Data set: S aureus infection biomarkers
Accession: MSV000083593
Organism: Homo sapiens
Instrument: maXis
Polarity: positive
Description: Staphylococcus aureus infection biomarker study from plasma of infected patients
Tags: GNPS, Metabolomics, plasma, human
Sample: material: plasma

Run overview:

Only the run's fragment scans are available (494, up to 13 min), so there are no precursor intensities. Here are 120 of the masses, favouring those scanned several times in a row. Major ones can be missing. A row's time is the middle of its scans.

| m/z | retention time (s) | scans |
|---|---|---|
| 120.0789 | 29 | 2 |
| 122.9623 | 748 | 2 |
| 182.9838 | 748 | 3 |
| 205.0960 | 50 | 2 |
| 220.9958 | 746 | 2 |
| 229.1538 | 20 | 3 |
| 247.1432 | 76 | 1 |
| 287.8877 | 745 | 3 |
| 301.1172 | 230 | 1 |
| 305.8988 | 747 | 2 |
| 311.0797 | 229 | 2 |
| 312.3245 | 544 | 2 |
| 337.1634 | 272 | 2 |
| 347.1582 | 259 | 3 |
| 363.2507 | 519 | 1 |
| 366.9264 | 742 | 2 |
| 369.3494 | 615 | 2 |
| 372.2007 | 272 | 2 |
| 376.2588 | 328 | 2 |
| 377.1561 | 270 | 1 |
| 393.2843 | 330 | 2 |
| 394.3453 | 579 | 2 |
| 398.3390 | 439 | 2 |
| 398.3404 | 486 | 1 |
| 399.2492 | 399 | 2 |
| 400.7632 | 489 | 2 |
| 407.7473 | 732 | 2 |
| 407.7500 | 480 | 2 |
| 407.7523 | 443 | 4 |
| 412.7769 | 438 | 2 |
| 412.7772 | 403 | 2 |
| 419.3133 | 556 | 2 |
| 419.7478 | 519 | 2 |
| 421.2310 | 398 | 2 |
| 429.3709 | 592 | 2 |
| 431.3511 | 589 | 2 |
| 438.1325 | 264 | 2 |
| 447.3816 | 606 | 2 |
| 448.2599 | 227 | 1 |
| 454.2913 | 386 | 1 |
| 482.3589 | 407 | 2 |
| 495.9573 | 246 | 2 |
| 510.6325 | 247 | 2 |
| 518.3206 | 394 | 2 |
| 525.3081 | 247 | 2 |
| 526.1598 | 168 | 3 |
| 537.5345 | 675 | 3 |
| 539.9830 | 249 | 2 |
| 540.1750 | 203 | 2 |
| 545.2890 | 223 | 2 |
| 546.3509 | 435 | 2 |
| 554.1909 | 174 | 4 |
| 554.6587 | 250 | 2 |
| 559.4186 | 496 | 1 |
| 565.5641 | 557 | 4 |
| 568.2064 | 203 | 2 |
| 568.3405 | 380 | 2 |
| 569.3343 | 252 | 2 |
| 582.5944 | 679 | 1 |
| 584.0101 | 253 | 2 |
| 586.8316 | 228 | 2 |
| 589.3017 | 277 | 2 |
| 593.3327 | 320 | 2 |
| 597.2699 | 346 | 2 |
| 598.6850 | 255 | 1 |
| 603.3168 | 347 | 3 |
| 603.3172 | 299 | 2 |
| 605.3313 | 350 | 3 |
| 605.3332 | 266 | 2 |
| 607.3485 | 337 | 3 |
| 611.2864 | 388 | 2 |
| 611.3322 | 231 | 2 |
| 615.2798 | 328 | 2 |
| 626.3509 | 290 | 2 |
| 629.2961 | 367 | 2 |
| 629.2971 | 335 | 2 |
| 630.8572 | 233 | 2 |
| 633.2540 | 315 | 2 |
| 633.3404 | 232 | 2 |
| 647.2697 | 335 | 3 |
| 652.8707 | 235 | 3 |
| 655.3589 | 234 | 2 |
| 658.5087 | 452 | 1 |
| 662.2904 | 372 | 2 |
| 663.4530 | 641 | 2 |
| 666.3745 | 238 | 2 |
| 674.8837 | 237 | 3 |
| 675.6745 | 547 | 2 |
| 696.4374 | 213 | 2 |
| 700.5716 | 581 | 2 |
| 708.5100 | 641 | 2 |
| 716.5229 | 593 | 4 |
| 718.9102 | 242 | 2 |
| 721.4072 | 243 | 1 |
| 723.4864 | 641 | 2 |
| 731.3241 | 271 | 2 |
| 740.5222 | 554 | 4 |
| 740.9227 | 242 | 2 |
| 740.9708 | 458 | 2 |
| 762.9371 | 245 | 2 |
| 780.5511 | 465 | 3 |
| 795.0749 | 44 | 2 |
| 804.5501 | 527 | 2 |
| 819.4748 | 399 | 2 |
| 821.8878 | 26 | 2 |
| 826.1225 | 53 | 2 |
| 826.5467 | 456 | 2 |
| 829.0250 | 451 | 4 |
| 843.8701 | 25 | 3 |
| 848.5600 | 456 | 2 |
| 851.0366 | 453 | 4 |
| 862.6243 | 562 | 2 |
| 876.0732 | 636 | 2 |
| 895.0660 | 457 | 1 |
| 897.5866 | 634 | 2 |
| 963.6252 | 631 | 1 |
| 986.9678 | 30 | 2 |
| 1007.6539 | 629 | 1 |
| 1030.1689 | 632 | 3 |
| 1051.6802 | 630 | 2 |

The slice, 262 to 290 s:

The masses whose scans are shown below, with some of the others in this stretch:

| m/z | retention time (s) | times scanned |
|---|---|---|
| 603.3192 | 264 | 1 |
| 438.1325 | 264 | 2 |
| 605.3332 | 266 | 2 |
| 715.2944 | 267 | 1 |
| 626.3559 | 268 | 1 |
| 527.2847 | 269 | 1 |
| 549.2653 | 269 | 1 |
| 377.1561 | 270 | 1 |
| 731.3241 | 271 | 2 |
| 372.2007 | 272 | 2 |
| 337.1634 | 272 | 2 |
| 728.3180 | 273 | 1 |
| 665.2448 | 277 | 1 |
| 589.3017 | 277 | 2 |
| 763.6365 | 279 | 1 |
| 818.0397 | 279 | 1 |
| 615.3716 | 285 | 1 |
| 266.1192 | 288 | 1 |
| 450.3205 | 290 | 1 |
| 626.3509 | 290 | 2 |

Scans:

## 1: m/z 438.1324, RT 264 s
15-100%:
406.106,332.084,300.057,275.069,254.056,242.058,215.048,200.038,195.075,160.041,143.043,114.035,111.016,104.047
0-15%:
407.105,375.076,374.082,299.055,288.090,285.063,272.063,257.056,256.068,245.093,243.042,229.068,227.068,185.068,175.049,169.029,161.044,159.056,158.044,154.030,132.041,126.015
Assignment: C19H24N3O7S+; most likely C19H23N3O7S as [M+H]+. No structure assigned. (p = 0.87).
Annotated peaks:
  406.106 C18H20N3O6S+ (loss of CH4O)
  375.076 C18H17NO6S+•
  332.084 C15H14N3O6+
  300.057 C14H10N3O5+
  288.090 C12H18NO5S+
  272.063 C13H10N3O4+
  257.056 C10H13N2O4S+
  256.068 C10H12N2O6+•
  229.068 C10H13O6+
  200.038 C11H8N2S+•
  195.075 C9H11N2O3+
  175.049 C9H7N2O2+
  169.029 C6H7N3OS+•
  160.041 C6H10NO2S+
  158.044 C6H8NO4+
  154.030 C7H8NOS+
  143.043 C5H7N2O3+
  114.035 C5H8NS+

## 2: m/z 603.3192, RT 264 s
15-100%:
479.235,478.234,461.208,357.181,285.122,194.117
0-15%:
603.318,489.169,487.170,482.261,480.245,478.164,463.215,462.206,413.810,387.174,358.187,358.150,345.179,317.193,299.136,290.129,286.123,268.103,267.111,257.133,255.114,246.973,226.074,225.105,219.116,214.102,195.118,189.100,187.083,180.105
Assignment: C34H43N4O6+; most likely C34H42N4O6 as [M+H]+. No structure assigned. (p = 0.71). Class: Tetrapyrroles and derivatives.
Annotated peaks:
  603.318 precursor
  480.245 C27H34N3O5+
  478.234 C32H32NO3+
  462.206 C31H28NO3+
  461.208 C32H29O3+
  357.181 C25H25O2+
  299.136 C17H19N2O3+
  285.122 C16H17N2O3+
  267.111 C16H15N2O2+
  194.117 C11H16NO2+
  189.100 C11H13N2O+

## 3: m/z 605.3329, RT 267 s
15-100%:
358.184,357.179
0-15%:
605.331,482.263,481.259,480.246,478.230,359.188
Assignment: C34H45N4O6+; most likely C34H44N4O6 as [M+H]+. No structure assigned. (p = 0.77). Class: Tetrapyrroles and derivatives.
Annotated peaks:
  605.331 precursor
  480.246 C27H34N3O5+
  357.179 C20H25N2O4+
Chance of each structure for C34H44N4O6 [M+H]+:
  14% C=CC1=C(C)C(Cc2[nH]c(CC3N=C(CC4NC(=O)C(C)C4=CC)C(C)=C3CCC(=O)O)c(CCC(=O)OC)c2C)NC1=O
  86% other

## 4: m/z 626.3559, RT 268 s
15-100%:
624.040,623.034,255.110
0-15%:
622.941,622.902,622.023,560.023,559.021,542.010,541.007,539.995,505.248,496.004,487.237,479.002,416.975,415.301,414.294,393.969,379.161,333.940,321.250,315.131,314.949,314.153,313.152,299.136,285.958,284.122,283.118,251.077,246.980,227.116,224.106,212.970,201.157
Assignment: Best ion formula, uncertain: C32H52NO11+. This scan alone may not settle the call. Some main peaks are unassigned, so the spectrum may be mixed.

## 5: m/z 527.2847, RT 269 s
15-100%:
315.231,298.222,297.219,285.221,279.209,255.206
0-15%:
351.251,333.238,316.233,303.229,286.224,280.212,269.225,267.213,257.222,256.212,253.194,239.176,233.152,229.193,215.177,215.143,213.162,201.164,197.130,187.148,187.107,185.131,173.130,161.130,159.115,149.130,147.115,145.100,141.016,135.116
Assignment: C27H43O10+; most likely C27H42O10 as [M+H]+. No structure assigned. (p = 0.98). Class: Steroids and steroid derivatives.
Annotated peaks:
  351.251 C21H35O4+
  333.238 C21H33O3+
  315.231 C21H31O2+
  303.229 C20H31O2+
  297.219 C21H29O+
  279.209 C21H27+
  269.225 C20H29+
  253.194 C19H25+
  239.176 C18H23+
  233.152 C15H21O2+
  229.193 C17H25+
  215.177 C16H23+
  213.162 C16H21+
  197.130 C15H17+
  187.148 C14H19+
  161.130 C12H17+
  159.115 C12H15+
  147.115 C11H15+
  145.100 C11H13+
  141.016 C6H5O4+
  135.116 C10H15+
Chance of each structure for C27H42O10 [M+H]+:
  15% CC12CCC(O)CC1CCC1C2CCC2(C)C1CCC2(O)C(=O)COC1OC(C(=O)O)C(O)C(O)C1O
  7% CC12CCC(OC3OC(C(=O)O)C(O)C(O)C3O)CC1CCC1C2CCC2(C)C1CCC2(O)C(=O)CO
  7% CC12CC(=O)C3C(CCC4CC(OC5OC(C(=O)O)C(O)C(O)C5O)CCC43C)C1CCC2C(O)CO
  71% other

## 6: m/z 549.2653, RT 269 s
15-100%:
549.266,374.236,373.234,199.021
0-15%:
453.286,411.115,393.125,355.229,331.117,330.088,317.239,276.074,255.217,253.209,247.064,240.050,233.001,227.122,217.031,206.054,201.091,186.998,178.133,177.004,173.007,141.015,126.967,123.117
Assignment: Elutes with scan 5, and the two masses fit one molecule, C27H42O10, as [M+H]+ there and [M+Na]+ here. So this ion is probably C27H42NaO10+.
Annotated peaks:
  549.266 precursor
  247.064 C6H15O10+
  199.021 C8H7O6+
  173.007 C6H5O6+
  141.015 C4H6NaO4+
  123.117 C9H15+

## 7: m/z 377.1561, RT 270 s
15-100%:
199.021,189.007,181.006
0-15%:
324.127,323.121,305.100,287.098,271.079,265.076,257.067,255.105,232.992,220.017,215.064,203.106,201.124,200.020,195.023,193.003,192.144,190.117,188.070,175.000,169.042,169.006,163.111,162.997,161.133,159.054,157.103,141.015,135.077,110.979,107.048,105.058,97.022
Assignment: C18H26NaO7+; most likely C18H26O7 as [M+Na]+. No structure assigned. This scan alone may not settle the call. (p = 0.71).
Annotated peaks:
  271.079 C12H15O7+
  203.106 C13H15O2+
  201.124 C12H18NaO+
  175.000 C7H4NaO4+
  163.111 C11H15O+
  141.015 C4H6NaO4+
  135.077 C7H12NaO+
  107.048 C7H7O+
Chance of each structure for C18H26O7 [M+Na]+:
  25% Propofol .beta.-Glucuronide, CC(C)c1cccc(C(C)C)c1OC1OC(C(=O)O)C(O)C(O)C1O
  75% other

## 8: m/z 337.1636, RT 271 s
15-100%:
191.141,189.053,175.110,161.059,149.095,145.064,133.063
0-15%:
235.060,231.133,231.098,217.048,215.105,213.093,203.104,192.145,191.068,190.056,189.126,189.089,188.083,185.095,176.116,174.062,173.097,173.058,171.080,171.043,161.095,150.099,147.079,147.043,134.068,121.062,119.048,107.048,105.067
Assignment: C18H25O6+; most likely C18H24O6 as [M+H]+. No structure assigned. (p = 0.86).
Annotated peaks:
  235.060 C12H11O5+
  215.105 C14H15O2+
  203.104 C13H15O2+
  191.141 C13H19O+
  189.126 C13H17O+
  189.089 C12H13O2+
  189.053 C11H9O3+
  185.095 C13H13O+
  175.110 C12H15O+
  173.058 C11H9O2+
  171.043 C11H7O2+
  161.095 C11H13O+
  161.059 C10H9O2+
  149.095 C10H13O+
  147.079 C10H11O+
  147.043 C9H7O2+
  145.064 C10H9O+
  133.063 C9H9O+
  107.048 C7H7O+

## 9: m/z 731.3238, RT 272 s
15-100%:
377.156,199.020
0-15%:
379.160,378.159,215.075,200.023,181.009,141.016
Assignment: Appears at about the same time as scan 7, and together they fit one molecule, C18H26O7, as [M+Na]+ there and [2M+Na]+ here. That would make the ion C36H52NaO14+.
Annotated peaks:
  199.020 C6H8NaO6+
  181.009 C6H6NaO5+

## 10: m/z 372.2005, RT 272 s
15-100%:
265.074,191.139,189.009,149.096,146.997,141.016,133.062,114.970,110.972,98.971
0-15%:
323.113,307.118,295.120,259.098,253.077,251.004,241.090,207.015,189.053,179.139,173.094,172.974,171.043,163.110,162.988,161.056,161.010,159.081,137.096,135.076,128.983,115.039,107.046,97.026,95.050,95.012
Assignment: Appears at about the same time as scan 7, and the two masses fit one molecule, C18H26O7, as [M+Na]+ there and [M+NH4]+ here. So this ion is probably C18H30NO7+.

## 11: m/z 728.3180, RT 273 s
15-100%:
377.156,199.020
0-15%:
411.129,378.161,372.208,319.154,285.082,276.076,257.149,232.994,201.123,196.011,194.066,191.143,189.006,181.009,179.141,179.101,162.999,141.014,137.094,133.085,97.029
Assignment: Formula only (level 4): C38H42FN7O7, [M+H]+.

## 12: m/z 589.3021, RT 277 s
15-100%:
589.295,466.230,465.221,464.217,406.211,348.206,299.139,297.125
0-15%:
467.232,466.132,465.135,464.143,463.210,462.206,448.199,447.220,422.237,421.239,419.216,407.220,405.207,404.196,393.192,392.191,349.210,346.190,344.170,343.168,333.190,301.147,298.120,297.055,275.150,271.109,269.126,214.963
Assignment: C33H41N4O6+; most likely C33H40N4O6 as [M+H]+. No structure assigned. (p = 0.84). Class: Tetrapyrroles and derivatives.
Annotated peaks:
  589.295 precursor
  466.230 C26H32N3O5+
  465.221 C28H33O6+
  462.206 C31H28NO3+
  447.220 C22H31N4O6+
  421.239 C21H33N4O5+
  404.196 C24H26N3O3+
  346.190 C22H24N3O+
  343.168 C24H23O2+
  333.190 C17H25N4O3+
  301.147 C12H21N4O5+
  298.120 C21H16NO+
  297.125 C22H17O+
  269.126 C16H17N2O2+
Chance of each structure for C33H40N4O6 [M+H]+:
  13% CC=C1C(=CC2=NC(=Cc3[nH]c(CC4NC(=O)C(CC)=C4C)c(C)c3CCC(=O)O)C(CCC(=O)O)=C2C)NC(=O)C1C (in silico)
  87% other

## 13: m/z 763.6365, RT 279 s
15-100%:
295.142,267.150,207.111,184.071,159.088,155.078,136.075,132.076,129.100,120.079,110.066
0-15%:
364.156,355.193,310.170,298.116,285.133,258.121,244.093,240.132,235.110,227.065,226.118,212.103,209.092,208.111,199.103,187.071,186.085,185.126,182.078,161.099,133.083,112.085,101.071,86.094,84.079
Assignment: By mass alone: 136.075 C8H10NO+. No confident formula. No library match.

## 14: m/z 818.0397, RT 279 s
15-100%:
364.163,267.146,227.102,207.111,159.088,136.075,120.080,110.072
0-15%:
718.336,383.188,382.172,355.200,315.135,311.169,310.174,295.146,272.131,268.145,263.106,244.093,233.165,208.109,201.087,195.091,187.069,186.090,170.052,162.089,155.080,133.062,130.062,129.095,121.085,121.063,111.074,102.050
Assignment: By mass alone: 136.075 C8H10NO+, 120.080 C8H10N+. No confident formula. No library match.

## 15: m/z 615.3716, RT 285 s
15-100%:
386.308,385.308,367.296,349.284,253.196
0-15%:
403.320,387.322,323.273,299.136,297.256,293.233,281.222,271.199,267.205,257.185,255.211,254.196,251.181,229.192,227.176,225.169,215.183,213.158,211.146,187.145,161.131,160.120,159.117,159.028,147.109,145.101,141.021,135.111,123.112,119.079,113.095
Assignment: The ion is C32H55O11+. This scan alone may not settle the call.

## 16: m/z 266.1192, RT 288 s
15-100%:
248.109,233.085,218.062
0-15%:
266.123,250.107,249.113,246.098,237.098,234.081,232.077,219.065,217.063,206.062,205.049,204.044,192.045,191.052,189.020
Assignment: C14H20NO2S+; most likely C14H19NO2S as [M+H]+. No structure assigned. (p = 0.86).
Annotated peaks:
  248.109 C14H18NOS+ (loss of H2O)
  233.085 C13H15NOS+•
  232.077 C13H14NOS+
  218.062 C12H12NOS+

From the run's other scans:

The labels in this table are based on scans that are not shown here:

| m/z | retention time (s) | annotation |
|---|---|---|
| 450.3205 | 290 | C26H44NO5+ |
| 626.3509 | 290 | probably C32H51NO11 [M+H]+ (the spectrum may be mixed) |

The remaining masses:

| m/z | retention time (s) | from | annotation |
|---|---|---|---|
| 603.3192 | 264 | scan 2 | probably C34H42N4O6 [M+H]+ |
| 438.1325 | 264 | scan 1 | probably C19H23N3O7S [M+H]+ |
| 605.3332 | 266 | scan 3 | probably C34H44N4O6 [M+H]+ |
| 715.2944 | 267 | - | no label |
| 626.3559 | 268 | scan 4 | tentatively C32H52NO11+ (the spectrum may be mixed) |
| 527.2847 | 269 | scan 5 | probably C27H42O10 [M+H]+ |
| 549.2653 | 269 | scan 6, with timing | probably [M+Na]+ of the molecule that gives 527.2847 (C27H42O10) |
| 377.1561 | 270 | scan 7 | probably C18H26O7 [M+Na]+ |
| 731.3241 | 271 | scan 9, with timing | probably [2M+Na]+ of the molecule that gives 377.1561 (C18H26O7) |
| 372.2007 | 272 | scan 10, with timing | probably [M+NH4]+ of the molecule that gives 377.1561 (C18H26O7) |
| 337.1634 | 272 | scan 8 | probably C18H24O6 [M+H]+ |
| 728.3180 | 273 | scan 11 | probably C38H42FN7O7 [M+H]+ |
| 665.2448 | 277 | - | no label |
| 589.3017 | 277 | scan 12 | probably C33H40N4O6 [M+H]+ |
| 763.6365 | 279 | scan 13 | no label |
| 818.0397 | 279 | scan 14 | no label |
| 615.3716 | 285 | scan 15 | probably C32H55O11+ |
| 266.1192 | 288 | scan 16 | probably C14H19NO2S [M+H]+ |

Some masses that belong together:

- At 269 s, 2 masses probably come from one molecule, C27H42O10: 527.2847 [M+H]+ and 549.2653 [M+Na]+.
- At 270 s, 3 masses probably come from one molecule, C18H26O7: 377.1561 [M+Na]+, 372.2007 [M+NH4]+ and 731.3241 [2M+Na]+.